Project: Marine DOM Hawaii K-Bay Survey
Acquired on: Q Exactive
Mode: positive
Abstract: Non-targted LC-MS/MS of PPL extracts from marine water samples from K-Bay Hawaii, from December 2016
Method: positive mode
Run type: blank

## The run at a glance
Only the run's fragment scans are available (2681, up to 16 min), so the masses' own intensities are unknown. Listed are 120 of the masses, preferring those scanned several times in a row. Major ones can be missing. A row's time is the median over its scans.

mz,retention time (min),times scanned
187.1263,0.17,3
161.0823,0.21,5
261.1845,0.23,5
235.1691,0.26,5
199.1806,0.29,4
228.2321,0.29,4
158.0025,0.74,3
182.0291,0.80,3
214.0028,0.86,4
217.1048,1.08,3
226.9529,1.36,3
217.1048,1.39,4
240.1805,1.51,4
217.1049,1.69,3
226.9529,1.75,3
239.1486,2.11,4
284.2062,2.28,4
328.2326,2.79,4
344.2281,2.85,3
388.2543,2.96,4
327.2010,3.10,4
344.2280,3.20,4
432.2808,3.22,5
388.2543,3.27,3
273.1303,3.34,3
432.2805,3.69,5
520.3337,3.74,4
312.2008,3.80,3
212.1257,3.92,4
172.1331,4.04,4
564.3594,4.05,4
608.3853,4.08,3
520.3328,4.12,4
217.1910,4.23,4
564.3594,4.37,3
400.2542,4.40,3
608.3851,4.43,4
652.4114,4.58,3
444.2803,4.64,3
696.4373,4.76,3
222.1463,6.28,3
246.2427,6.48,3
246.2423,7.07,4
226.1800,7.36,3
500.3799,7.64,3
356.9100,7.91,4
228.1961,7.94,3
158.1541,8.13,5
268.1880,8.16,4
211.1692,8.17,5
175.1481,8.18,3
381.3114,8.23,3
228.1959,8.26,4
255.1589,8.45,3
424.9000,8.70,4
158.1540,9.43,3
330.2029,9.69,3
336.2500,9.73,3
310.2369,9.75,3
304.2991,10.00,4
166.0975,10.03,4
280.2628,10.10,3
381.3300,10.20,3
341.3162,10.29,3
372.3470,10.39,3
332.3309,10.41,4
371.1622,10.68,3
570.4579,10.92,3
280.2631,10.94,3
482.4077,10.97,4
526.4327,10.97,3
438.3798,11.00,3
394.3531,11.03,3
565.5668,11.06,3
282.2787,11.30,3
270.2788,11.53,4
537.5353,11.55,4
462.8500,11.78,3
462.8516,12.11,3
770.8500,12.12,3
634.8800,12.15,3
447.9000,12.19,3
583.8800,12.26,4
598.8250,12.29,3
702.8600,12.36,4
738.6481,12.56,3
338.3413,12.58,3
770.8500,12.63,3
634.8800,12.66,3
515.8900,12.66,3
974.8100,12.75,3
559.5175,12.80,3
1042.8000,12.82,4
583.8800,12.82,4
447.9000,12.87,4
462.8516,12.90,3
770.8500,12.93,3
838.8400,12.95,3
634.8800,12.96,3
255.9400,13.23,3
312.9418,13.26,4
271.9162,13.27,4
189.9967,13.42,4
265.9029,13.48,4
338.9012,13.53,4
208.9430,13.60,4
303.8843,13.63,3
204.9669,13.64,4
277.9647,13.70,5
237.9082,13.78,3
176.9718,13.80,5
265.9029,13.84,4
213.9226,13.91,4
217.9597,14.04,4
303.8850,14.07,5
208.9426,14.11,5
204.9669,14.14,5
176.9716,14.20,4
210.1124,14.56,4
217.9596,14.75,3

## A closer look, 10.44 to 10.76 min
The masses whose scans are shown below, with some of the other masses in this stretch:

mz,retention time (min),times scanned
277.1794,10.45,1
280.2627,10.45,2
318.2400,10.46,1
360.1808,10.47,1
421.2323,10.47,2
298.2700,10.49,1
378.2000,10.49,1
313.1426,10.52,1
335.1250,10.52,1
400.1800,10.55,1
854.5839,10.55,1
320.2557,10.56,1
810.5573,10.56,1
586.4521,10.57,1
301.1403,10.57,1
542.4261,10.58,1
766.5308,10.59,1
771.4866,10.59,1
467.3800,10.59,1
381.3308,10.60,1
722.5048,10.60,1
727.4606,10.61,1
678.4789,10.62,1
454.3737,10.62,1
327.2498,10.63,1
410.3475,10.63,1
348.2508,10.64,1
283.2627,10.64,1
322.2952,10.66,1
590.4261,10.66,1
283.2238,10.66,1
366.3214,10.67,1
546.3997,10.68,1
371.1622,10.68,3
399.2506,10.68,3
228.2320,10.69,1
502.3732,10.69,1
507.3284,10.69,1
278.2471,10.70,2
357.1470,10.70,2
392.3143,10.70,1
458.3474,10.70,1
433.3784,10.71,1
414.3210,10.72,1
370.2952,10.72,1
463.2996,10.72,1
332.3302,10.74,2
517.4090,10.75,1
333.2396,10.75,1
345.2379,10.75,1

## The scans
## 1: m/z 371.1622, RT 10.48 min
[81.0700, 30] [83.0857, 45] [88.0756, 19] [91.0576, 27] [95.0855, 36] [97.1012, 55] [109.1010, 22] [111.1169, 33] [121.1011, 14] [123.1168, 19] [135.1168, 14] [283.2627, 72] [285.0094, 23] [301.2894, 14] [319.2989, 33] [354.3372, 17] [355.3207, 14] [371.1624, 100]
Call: Fragments with one fitting formula: 135.1168 C10H15+, 123.1168 C9H15+, 121.1011 C9H13+, 111.1169 C8H15+, 109.1010 C8H13+, 97.1012 C7H13+, 95.0855 C7H11+, 88.0756 C4H10NO+, 83.0857 C6H11+, 81.0700 C6H9+. No confident formula. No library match.

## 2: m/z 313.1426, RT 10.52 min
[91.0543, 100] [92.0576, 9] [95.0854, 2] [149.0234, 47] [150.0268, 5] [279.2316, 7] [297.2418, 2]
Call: [M+H]+ of C19H20O4: Benzyl butyl phthalate, CCCCOC(=O)c1ccccc1C(=O)OCc1ccccc1, or an isomer much like it. Likely class: Benzene and substituted derivatives.
Peaks: m/z 149.0234 C8H5O3+ (loss of C11H16O); m/z 91.0543 C7H7+

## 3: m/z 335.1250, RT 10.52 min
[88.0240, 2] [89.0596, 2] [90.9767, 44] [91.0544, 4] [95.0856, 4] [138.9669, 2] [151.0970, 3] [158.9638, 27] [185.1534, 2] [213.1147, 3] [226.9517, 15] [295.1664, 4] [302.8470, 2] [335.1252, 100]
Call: Comes out with scan 2, and together they fit one molecule, C19H20O4, as [M+H]+ there and [M+Na]+ here. That would make the ion C19H20NaO4+.

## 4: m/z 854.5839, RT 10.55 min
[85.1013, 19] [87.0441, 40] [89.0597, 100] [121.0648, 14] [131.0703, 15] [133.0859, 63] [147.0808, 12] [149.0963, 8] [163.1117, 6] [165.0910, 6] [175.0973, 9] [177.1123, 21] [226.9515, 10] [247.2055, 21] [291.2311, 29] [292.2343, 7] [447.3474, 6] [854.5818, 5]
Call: Tentatively CCCCCCCCCc1ccc(OCCOCCOCCOCCOCCOCCOCCOCCOCCOCCOCCOCCOCCOCCO)cc1 or a related isomer (C43H80O15, [M+NH4]+).
Peaks: m/z 854.5818 C43H84NO15+ precursor; m/z 447.3474 C28H47O4+; m/z 291.2311 C19H31O2+; m/z 247.2055 C17H27O+; m/z 177.1123 C8H17O4+; m/z 175.0973 C8H15O4+; m/z 165.0910 C10H13O2+; m/z 163.1117 C11H15O+; m/z 149.0963 C10H13O+; m/z 147.0808 C10H11O+; m/z 133.0859 C6H13O3+; m/z 131.0703 C6H11O3+; m/z 121.0648 C8H9O+; m/z 89.0597 C4H9O2+; m/z 87.0441 C4H7O2+; m/z 85.1013 C6H13+
Ranked candidates for C43H80O15 [M+NH4]+: CCCCCCCCCc1ccc(OCCOCCOCCOCCOCCOCCOCCOCCOCCOCCOCCOCCOCCOCCO)cc1 (33%); CCC(C)CCC(CC)c1ccc(OCCOCCOCCOCCOCCOCCOCCOCCOCCOCCOCCOCCOCCOCCO)cc1 (6%); CCCCCCC(C)(C)c1ccc(OCCOCCOCCOCCOCCOCCOCCOCCOCCOCCOCCOCCOCCOCCO)cc1 (4%); something else (57%)

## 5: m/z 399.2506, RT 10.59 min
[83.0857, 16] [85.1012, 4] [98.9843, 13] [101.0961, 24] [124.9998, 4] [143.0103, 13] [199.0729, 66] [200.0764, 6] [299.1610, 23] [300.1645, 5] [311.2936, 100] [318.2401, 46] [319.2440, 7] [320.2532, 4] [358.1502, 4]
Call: The ion is C18H40O7P+.
Peaks: m/z 299.1610 C12H28O6P+ (loss of C6H12O); m/z 199.0729 C6H16O5P+; m/z 143.0103 C2H8O5P+; m/z 101.0961 C6H13O+; m/z 98.9843 H4O4P+; m/z 83.0857 C6H11+

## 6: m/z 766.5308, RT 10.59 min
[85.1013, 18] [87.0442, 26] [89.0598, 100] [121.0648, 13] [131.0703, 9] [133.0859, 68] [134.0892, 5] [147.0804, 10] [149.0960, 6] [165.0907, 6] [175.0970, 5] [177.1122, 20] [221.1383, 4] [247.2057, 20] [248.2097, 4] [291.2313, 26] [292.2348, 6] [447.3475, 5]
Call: Tentatively CCCCCCCCCc1ccc(OCCOCCOCCOCCOCCOCCOCCOCCOCCOCCOCCOCCO)cc1 or a related isomer (C39H72O13, [M+NH4]+).
Peaks: m/z 291.2313 C19H31O2+; m/z 247.2057 C17H27O+; m/z 177.1122 C8H17O4+; m/z 175.0970 C8H15O4+; m/z 165.0907 C10H13O2+; m/z 149.0960 C10H13O+; m/z 147.0804 C10H11O+; m/z 133.0859 C6H13O3+; m/z 131.0703 C6H11O3+; m/z 121.0648 C8H9O+; m/z 89.0598 C4H9O2+; m/z 87.0442 C4H7O2+; m/z 85.1013 C6H13+
Ranked candidates for C39H72O13 [M+NH4]+: CCCCCCCCCc1ccc(OCCOCCOCCOCCOCCOCCOCCOCCOCCOCCOCCOCCO)cc1 (33%); CCCCCCC(C)(C)c1ccc(OCCOCCOCCOCCOCCOCCOCCOCCOCCOCCOCCOCCO)cc1 (4%); something else (63%)

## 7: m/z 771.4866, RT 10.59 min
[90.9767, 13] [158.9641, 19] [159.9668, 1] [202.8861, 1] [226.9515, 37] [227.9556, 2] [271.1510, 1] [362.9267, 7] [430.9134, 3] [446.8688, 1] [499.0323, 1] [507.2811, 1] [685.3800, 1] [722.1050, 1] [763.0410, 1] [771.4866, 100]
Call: Elutes with scan 6, and together they fit one molecule, C39H72O13, as [M+NH4]+ there and [M+Na]+ here. So this ion is probably C39H72NaO13+.

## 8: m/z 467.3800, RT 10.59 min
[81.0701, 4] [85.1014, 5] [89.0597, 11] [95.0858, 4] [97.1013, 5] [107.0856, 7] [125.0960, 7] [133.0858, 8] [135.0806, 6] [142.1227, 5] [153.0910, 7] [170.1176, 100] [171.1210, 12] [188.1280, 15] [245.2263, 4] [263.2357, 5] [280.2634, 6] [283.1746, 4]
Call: Fragments with one fitting formula: 170.1176 C9H16NO2+, 135.0806 C9H11O+, 133.0858 C6H13O3+, 125.0960 C8H13O+, 107.0856 C8H11+, 97.1013 C7H13+, 89.0597 C4H9O2+. No confident formula. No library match.

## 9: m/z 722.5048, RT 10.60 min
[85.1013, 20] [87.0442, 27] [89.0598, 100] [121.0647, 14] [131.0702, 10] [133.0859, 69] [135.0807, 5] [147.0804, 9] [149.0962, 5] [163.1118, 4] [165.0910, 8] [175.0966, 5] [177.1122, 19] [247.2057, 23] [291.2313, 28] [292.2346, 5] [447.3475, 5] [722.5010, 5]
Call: Tentatively CCCCCCCCCc1ccc(OCCOCCOCCOCCOCCOCCOCCOCCOCCOCCOCCO)cc1 or a related isomer (C37H68O12, [M+NH4]+). Likely class: Phenol ethers.
Peaks: m/z 722.5010 C37H72NO12+ precursor; m/z 291.2313 C19H31O2+; m/z 247.2057 C17H27O+; m/z 177.1122 C8H17O4+; m/z 175.0966 C8H15O4+; m/z 165.0910 C10H13O2+; m/z 163.1118 C11H15O+; m/z 149.0962 C10H13O+; m/z 147.0804 C10H11O+; m/z 135.0807 C9H11O+; m/z 133.0859 C6H13O3+; m/z 131.0702 C6H11O3+; m/z 121.0647 C8H9O+; m/z 89.0598 C4H9O2+; m/z 87.0442 C4H7O2+; m/z 85.1013 C6H13+
Ranked candidates for C37H68O12 [M+NH4]+: CCCCCCCCCc1ccc(OCCOCCOCCOCCOCCOCCOCCOCCOCCOCCOCCO)cc1 (37%); CCCCCCC(C)(C)c1ccc(OCCOCCOCCOCCOCCOCCOCCOCCOCCOCCOCCO)cc1 (11%); CCC(C)CCC(CC)c1ccc(OCCOCCOCCOCCOCCOCCOCCOCCOCCOCCOCCO)cc1 (6%); something else (46%)

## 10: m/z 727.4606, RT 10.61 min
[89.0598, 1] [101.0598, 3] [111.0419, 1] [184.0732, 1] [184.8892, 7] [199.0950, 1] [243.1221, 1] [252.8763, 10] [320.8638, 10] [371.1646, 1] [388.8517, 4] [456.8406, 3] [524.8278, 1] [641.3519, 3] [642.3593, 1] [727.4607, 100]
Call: Elutes with scan 9, and the two masses fit one molecule, C37H68O12, as [M+NH4]+ there and [M+Na]+ here. That would make the ion C37H68NaO12+.

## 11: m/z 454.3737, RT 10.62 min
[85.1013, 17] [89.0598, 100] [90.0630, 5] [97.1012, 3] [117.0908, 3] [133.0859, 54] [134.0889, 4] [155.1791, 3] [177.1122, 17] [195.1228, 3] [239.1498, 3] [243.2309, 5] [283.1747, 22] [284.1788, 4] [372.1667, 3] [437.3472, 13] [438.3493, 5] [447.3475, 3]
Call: Tentatively CCCCCCCCCCCOCCOCCOCCOCCOCCOCCO or a related isomer (C23H48O7, [M+NH4]+). Likely class: Organooxygen compounds.
Peaks: m/z 437.3472 C23H49O7+ (loss of NH3); m/z 283.1747 C12H27O7+ (loss of C11H25N); m/z 243.2309 C15H31O2+; m/z 177.1122 C8H17O4+; m/z 133.0859 C6H13O3+; m/z 89.0598 C4H9O2+; m/z 85.1013 C6H13+

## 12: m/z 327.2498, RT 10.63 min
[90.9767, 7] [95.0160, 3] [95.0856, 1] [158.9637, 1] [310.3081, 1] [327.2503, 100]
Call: The ion is C17H36NaO4+. This ion alone may not settle the call.

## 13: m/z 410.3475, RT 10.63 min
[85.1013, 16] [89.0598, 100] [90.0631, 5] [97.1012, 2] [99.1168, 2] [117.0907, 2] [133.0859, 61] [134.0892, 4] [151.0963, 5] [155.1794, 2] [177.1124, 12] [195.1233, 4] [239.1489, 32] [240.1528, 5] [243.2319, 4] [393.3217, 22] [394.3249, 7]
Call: Tentatively 2-[2-[2-[2-(2-undecoxyethoxy)ethoxy]ethoxy]ethoxy]ethanol, CCCCCCCCCCCOCCOCCOCCOCCOCCO or a related isomer (C21H44O6, [M+NH4]+). Likely class: Organooxygen compounds.
Peaks: m/z 393.3217 C21H45O6+ (loss of NH3); m/z 239.1489 C10H23O6+ (loss of C11H25N); m/z 151.0963 C6H15O4+; m/z 85.1013 C6H13+

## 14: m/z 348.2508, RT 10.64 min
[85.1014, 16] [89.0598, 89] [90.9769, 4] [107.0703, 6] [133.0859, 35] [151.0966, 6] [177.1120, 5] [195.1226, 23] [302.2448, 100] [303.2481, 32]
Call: Best ion formula, uncertain: C19H35NNaO3+.
Peaks: m/z 302.2448 C18H33NNaO+ (loss of CH2O2); m/z 107.0703 C4H11O3+; m/z 85.1014 C6H13+

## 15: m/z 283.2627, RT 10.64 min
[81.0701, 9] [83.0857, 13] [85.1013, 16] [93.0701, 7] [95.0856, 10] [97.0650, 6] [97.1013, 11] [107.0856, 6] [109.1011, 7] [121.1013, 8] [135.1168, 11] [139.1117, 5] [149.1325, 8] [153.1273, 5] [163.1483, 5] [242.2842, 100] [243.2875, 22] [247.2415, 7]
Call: Likely formula C18H34O2 ([M+H]+, ion C18H35O2+).

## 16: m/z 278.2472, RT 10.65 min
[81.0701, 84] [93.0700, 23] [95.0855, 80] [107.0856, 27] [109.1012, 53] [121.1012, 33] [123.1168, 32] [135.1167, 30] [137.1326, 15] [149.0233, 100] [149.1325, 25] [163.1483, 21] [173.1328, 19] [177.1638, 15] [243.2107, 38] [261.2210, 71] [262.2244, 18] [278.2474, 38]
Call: Best ion formula, uncertain: C18H32NO+.
Peaks: m/z 278.2474 C18H32NO+ precursor; m/z 261.2210 C18H29O+ (loss of NH3); m/z 243.2107 C18H27+ (loss of H2O + NH3); m/z 177.1638 C13H21+ (loss of C5H11NO); m/z 163.1483 C12H19+ (loss of C6H13NO); m/z 149.1325 C11H17+ (loss of C7H15NO); m/z 137.1326 C10H17+ (loss of C8H15NO); m/z 135.1167 C10H15+ (loss of C8H17NO); m/z 123.1168 C9H15+ (loss of C9H17NO); m/z 121.1012 C9H13+ (loss of C9H19NO); m/z 109.1012 C8H13+ (loss of C10H19NO); m/z 107.0856 C8H11+ (loss of C10H21NO); m/z 95.0855 C7H11+ (loss of C11H21NO); m/z 93.0700 C7H9+ (loss of C11H23NO); m/z 81.0701 C6H9+ (loss of C12H23NO)

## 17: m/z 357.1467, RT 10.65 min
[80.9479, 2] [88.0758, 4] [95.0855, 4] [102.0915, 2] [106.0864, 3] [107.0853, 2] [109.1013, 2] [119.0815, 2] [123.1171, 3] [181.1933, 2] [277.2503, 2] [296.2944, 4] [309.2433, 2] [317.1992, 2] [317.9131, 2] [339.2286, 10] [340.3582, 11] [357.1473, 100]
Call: Fragments with one fitting formula: 123.1171 C9H15+, 119.0815 C4H11N2O2+, 109.1013 C8H13+, 107.0853 C8H11+, 106.0864 C4H12NO2+, 102.0915 C5H12NO+, 95.0855 C7H11+, 88.0758 C4H10NO+. No confident formula. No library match.

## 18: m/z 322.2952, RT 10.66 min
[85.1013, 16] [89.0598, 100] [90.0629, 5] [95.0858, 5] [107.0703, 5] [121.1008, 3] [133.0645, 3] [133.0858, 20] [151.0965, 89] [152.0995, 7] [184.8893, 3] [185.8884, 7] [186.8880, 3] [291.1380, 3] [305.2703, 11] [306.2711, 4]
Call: Tentatively 2-[2-(2-undecoxyethoxy)ethoxy]ethanol, CCCCCCCCCCCOCCOCCOCCO or a related isomer (C17H36O4, [M+NH4]+). Likely class: Organooxygen compounds.
Peaks: m/z 151.0965 C6H15O4+ (loss of C11H25N); m/z 107.0703 C4H11O3+; m/z 95.0858 C7H11+; m/z 85.1013 C6H13+

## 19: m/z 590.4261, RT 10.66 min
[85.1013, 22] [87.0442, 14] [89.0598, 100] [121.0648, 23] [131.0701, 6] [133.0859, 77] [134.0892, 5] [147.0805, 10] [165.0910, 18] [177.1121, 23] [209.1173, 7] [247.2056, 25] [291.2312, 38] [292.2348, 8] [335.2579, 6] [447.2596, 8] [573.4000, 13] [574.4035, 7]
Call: Tentatively CCCCCCCCCc1ccc(OCCOCCOCCOCCOCCOCCOCCOCCO)cc1 or a related isomer (C31H56O9, [M+NH4]+). Likely class: Phenol ethers.
Peaks: m/z 573.4000 C31H57O9+ (loss of NH3); m/z 447.2596 C22H39O9+ (loss of C9H21N); m/z 291.2312 C19H31O2+; m/z 247.2056 C17H27O+; m/z 209.1173 C12H17O3+; m/z 165.0910 C10H13O2+; m/z 147.0805 C10H11O+; m/z 131.0701 C6H11O3+; m/z 121.0648 C8H9O+; m/z 87.0442 C4H7O2+; m/z 85.1013 C6H13+
Ranked candidates for C31H56O9 [M+NH4]+: CCCCCCCCCc1ccc(OCCOCCOCCOCCOCCOCCOCCOCCO)cc1 (30%); CCCCCCC(C)(C)c1ccc(OCCOCCOCCOCCOCCOCCOCCOCCO)cc1 (20%); something else (50%)

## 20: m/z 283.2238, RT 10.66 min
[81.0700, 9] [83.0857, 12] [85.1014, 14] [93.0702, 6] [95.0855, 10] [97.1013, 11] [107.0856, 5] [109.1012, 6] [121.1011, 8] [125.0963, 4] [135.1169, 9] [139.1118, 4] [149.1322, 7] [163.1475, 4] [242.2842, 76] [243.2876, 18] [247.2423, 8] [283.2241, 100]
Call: Best ion formula, uncertain: C15H32NaO3+. This ion alone may not settle the call.

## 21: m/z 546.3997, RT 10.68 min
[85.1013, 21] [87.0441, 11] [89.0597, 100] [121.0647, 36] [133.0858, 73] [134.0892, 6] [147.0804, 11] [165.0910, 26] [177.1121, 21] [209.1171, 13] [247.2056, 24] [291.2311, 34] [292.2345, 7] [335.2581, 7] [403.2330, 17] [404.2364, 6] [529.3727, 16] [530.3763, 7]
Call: Tentatively CCCCCCCCCc1ccc(OCCOCCOCCOCCOCCOCCOCCO)cc1 or a related isomer (C29H52O8, [M+NH4]+). Likely class: Benzene and substituted derivatives.
Peaks: m/z 529.3727 C29H53O8+ (loss of NH3); m/z 403.2330 C20H35O8+ (loss of C9H21N); m/z 291.2311 C19H31O2+; m/z 247.2056 C17H27O+; m/z 209.1171 C12H17O3+; m/z 165.0910 C10H13O2+; m/z 147.0804 C10H11O+; m/z 121.0647 C8H9O+; m/z 87.0441 C4H7O2+; m/z 85.1013 C6H13+
Ranked candidates for C29H52O8 [M+NH4]+: CCCCCCCCCc1ccc(OCCOCCOCCOCCOCCOCCOCCO)cc1 (22%); CCCCCCC(C)(C)c1ccc(OCCOCCOCCOCCOCCOCCOCCO)cc1 (18%); something else (60%)

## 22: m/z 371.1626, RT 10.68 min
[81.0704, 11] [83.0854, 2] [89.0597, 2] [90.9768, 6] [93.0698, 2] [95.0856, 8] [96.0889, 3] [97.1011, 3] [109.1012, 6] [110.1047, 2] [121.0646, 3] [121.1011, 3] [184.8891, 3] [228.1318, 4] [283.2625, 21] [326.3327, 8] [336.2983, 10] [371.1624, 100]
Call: Fragments with one fitting formula: 121.1011 C9H13+, 121.0646 C8H9O+, 109.1012 C8H13+, 97.1011 C7H13+, 95.0856 C7H11+, 93.0698 C7H9+, 89.0597 C4H9O2+, 83.0854 C6H11+, 81.0704 C6H9+. No confident formula. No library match.

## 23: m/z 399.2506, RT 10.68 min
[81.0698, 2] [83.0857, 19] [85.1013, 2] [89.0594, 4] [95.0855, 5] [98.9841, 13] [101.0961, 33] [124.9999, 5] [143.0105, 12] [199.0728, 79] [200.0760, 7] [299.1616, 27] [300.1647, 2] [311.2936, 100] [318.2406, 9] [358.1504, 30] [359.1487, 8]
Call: The ion is C18H40O7P+. Likely class: Organic phosphoric acids and derivatives.
Peaks: m/z 299.1616 C12H28O6P+ (loss of C6H12O); m/z 199.0728 C6H16O5P+; m/z 143.0105 C2H8O5P+; m/z 124.9999 C2H6O4P+; m/z 101.0961 C6H13O+; m/z 98.9841 H4O4P+; m/z 95.0855 C7H11+; m/z 89.0594 C4H9O2+; m/z 83.0857 C6H11+

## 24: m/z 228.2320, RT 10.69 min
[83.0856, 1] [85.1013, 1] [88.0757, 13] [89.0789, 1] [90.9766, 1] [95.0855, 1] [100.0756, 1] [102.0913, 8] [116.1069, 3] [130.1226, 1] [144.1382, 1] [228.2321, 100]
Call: [M+H]+ of C14H29NO; probably Tetradecanamide, CCCCCCCCCCCCCC(N)=O or a near isomer. Likely class: Fatty Acyls.
Peaks: m/z 228.2321 C14H30NO+ precursor; m/z 130.1226 C7H16NO+ (loss of C7H14); m/z 116.1069 C6H14NO+ (loss of C8H16); m/z 102.0913 C5H12NO+ (loss of C9H18); m/z 100.0756 C5H10NO+ (loss of C9H20); m/z 88.0757 C4H10NO+ (loss of C10H20); m/z 85.1013 C6H13+ (loss of C8H17NO); m/z 83.0856 C6H11+ (loss of C8H19NO)

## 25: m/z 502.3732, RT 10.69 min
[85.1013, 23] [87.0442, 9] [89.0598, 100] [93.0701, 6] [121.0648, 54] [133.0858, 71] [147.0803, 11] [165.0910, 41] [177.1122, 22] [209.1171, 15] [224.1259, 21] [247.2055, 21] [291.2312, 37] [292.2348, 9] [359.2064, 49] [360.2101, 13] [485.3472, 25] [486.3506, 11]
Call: Likely formula C27H48O7 ([M+NH4]+, ion C27H52NO7+). Likely class: Benzene and substituted derivatives.
Peaks: m/z 485.3472 C27H49O7+ (loss of NH3); m/z 359.2064 C18H31O7+ (loss of C9H21N); m/z 247.2055 C17H27O+; m/z 209.1171 C12H17O3+; m/z 165.0910 C10H13O2+; m/z 147.0803 C10H11O+; m/z 121.0648 C8H9O+; m/z 93.0701 C7H9+; m/z 87.0442 C4H7O2+; m/z 85.1013 C6H13+
Ranked candidates for C27H48O7 [M+NH4]+: CCCCCCC(C)(C)c1ccc(OCCOCCOCCOCCOCCOCCO)cc1 (21%); CCCCCCCCCc1ccc(OCCOCCOCCOCCOCCOCCO)cc1 (14%); something else (65%)

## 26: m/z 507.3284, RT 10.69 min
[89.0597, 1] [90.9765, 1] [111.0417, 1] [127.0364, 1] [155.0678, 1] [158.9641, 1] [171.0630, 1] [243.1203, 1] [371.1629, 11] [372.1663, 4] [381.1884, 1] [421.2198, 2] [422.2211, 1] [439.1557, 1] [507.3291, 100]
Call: Elutes with scan 25, and together they fit one molecule, C27H48O7, as [M+NH4]+ there and [M+Na]+ here. That would make the ion C27H48NaO7+.

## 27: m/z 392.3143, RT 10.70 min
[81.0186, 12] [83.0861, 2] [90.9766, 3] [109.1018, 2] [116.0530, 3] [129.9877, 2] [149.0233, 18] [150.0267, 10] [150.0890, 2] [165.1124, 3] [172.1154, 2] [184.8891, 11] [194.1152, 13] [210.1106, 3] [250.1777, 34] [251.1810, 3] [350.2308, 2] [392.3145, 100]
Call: Fragments with one fitting formula: 165.1124 C7H17O4+, 109.1018 C8H13+. No confident formula. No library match.

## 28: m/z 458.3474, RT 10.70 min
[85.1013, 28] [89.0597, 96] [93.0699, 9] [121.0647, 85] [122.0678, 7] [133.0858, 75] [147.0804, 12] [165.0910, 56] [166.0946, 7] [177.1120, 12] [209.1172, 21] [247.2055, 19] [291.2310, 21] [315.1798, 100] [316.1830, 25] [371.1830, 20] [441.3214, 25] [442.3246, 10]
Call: Likely formula C25H44O6 ([M+NH4]+, ion C25H48NO6+). Likely class: Benzene and substituted derivatives.
Peaks: m/z 441.3214 C25H45O6+ (loss of NH3); m/z 315.1798 C16H27O6+ (loss of C9H21N); m/z 247.2055 C17H27O+; m/z 209.1172 C12H17O3+; m/z 165.0910 C10H13O2+; m/z 147.0804 C10H11O+; m/z 121.0647 C8H9O+; m/z 93.0699 C7H9+; m/z 85.1013 C6H13+
Ranked candidates for C25H44O6 [M+NH4]+: CCCCCCC(C)(C)c1ccc(OCCOCCOCCOCCOCCO)cc1 (28%); CCCCCCCCCc1ccc(OCCOCCOCCOCCOCCO)cc1 (14%); something else (58%)

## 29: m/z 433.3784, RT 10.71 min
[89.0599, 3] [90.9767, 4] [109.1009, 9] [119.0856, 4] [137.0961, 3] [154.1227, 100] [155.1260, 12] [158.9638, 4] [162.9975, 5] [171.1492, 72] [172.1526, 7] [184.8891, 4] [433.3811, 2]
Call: The ion is C27H49N2O2+.
Peaks: m/z 433.3811 C27H49N2O2+ precursor; m/z 171.1492 C9H19N2O+; m/z 154.1227 C9H16NO+; m/z 109.1009 C8H13+

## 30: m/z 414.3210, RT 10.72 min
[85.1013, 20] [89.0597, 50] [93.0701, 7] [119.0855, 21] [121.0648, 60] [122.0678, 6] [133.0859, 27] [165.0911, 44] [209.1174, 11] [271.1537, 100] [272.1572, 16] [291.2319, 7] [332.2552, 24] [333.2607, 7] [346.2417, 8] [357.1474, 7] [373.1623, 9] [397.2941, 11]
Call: Likely formula C23H40O5 ([M+NH4]+, ion C23H44NO5+).
Peaks: m/z 397.2941 C23H41O5+ (loss of NH3); m/z 271.1537 C14H23O5+ (loss of C9H21N); m/z 209.1174 C12H17O3+; m/z 165.0911 C10H13O2+; m/z 121.0648 C8H9O+; m/z 119.0855 C9H11+; m/z 93.0701 C7H9+; m/z 85.1013 C6H13+

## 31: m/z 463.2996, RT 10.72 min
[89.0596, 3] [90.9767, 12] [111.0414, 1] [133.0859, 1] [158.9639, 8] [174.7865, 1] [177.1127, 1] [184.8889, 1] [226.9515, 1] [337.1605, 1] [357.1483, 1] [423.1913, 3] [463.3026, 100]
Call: Fragments with one fitting formula: 133.0859 C6H13O3+, 89.0596 C4H9O2+. No confident formula. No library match.

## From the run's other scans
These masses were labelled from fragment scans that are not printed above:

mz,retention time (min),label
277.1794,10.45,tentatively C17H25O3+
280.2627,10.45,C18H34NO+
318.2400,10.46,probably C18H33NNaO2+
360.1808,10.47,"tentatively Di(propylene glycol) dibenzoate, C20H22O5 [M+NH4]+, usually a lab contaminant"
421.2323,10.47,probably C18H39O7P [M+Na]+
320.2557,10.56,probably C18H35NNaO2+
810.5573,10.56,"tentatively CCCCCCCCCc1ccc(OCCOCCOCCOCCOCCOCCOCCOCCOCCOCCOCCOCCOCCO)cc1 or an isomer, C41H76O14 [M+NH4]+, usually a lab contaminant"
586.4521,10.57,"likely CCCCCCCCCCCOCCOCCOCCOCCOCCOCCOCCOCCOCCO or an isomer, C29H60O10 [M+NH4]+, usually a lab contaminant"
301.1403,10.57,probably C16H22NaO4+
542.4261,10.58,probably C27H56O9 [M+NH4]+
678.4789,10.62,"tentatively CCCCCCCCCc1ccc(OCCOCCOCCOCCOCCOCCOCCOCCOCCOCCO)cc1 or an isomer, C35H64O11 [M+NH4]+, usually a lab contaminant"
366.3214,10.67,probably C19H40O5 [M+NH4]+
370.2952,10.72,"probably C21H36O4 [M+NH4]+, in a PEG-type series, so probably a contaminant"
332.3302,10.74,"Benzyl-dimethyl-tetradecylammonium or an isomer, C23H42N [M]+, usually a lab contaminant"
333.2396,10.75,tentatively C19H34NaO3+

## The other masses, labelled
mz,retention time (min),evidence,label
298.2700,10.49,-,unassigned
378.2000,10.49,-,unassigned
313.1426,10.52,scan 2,"Benzyl butyl phthalate or an isomer, C19H20O4 [M+H]+, usually a lab contaminant"
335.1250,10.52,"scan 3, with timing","probably [M+Na]+ of the molecule that gives 313.1426 (Benzyl butyl phthalate or an isomer), usually a lab contaminant"
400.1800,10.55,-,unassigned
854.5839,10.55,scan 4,"tentatively CCCCCCCCCc1ccc(OCCOCCOCCOCCOCCOCCOCCOCCOCCOCCOCCOCCOCCOCCO)cc1 or an isomer, C43H80O15 [M+NH4]+, usually a lab contaminant"
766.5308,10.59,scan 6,"tentatively CCCCCCCCCc1ccc(OCCOCCOCCOCCOCCOCCOCCOCCOCCOCCOCCOCCO)cc1 or an isomer, C39H72O13 [M+NH4]+, usually a lab contaminant"
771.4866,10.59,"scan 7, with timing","probably [M+Na]+ of the molecule that gives 766.5308 (C39H72O13), usually a lab contaminant"
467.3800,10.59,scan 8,unassigned
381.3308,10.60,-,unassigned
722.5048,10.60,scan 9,"tentatively CCCCCCCCCc1ccc(OCCOCCOCCOCCOCCOCCOCCOCCOCCOCCOCCO)cc1 or an isomer, C37H68O12 [M+NH4]+, usually a lab contaminant"
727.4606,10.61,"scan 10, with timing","probably [M+Na]+ of the molecule that gives 722.5048 (C37H68O12), usually a lab contaminant"
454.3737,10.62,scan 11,"tentatively CCCCCCCCCCCOCCOCCOCCOCCOCCOCCO or an isomer, C23H48O7 [M+NH4]+, usually a lab contaminant"
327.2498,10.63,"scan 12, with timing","probably [M+Na]+ of the molecule that gives 322.2952 (tentatively 2-[2-(2-undecoxyethoxy)ethoxy]ethanol or an isomer), usually a lab contaminant"
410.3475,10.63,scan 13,"tentatively 2-[2-[2-[2-(2-undecoxyethoxy)ethoxy]ethoxy]ethoxy]ethanol or an isomer, C21H44O6 [M+NH4]+, usually a lab contaminant"
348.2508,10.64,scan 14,tentatively C19H35NNaO3+
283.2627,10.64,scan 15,probably C18H34O2 [M+H]+
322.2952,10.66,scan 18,"tentatively 2-[2-(2-undecoxyethoxy)ethoxy]ethanol or an isomer, C17H36O4 [M+NH4]+, usually a lab contaminant"
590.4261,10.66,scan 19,"tentatively CCCCCCCCCc1ccc(OCCOCCOCCOCCOCCOCCOCCOCCO)cc1 or an isomer, C31H56O9 [M+NH4]+, usually a lab contaminant"
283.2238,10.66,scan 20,tentatively C15H32NaO3+
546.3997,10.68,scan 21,"tentatively CCCCCCCCCc1ccc(OCCOCCOCCOCCOCCOCCOCCO)cc1 or an isomer, C29H52O8 [M+NH4]+, usually a lab contaminant"
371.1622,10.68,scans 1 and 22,unassigned
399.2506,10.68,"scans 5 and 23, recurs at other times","C18H40O7P+ (perhaps background, or a peak's tail)"
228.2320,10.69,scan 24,"likely Tetradecanamide or an isomer, C14H29NO [M+H]+, usually a lab contaminant"
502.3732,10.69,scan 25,"probably C27H48O7 [M+NH4]+, in a PEG-type series, so probably a contaminant"
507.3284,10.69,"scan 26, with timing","probably [M+Na]+ of the molecule that gives 502.3732 (C27H48O7), in a PEG-type series, so probably a contaminant"
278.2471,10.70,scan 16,tentatively C18H32NO+
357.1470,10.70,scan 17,unassigned
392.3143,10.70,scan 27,unassigned
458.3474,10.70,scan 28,"probably C25H44O6 [M+NH4]+, in a PEG-type series, so probably a contaminant"
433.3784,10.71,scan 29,C27H49N2O2+
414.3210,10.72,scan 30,"probably C23H40O5 [M+NH4]+, in a PEG-type series, so probably a contaminant"
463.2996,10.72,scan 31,unassigned
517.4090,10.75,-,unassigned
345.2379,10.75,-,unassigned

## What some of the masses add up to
- At 10.52 min, 2 masses probably come from one molecule, Benzyl butyl phthalate or an isomer (C19H20O4), usually a lab contaminant: 313.1426 [M+H]+ and 335.1250 [M+Na]+.
- At 10.59 min, 2 masses probably come from one molecule, tentatively CCCCCCCCCc1ccc(OCCOCCOCCOCCOCCOCCOCCOCCOCCOCCOCCOCCO)cc1 or an isomer (C39H72O13), usually a lab contaminant: 766.5308 [M+NH4]+ and 771.4866 [M+Na]+.
- At 10.60 min, 2 masses probably come from one molecule, tentatively CCCCCCCCCc1ccc(OCCOCCOCCOCCOCCOCCOCCOCCOCCOCCOCCO)cc1 or an isomer (C37H68O12), usually a lab contaminant: 722.5048 [M+NH4]+ and 727.4606 [M+Na]+.
- At 10.66 min, 2 masses probably come from one molecule, tentatively 2-[2-(2-undecoxyethoxy)ethoxy]ethanol or an isomer (C17H36O4), usually a lab contaminant: 322.2952 [M+NH4]+ and 327.2498 [M+Na]+.
- At 10.69 min, 2 masses probably come from one molecule, C27H48O7, in a PEG-type series, so probably a contaminant: 502.3732 [M+NH4]+ and 507.3284 [M+Na]+.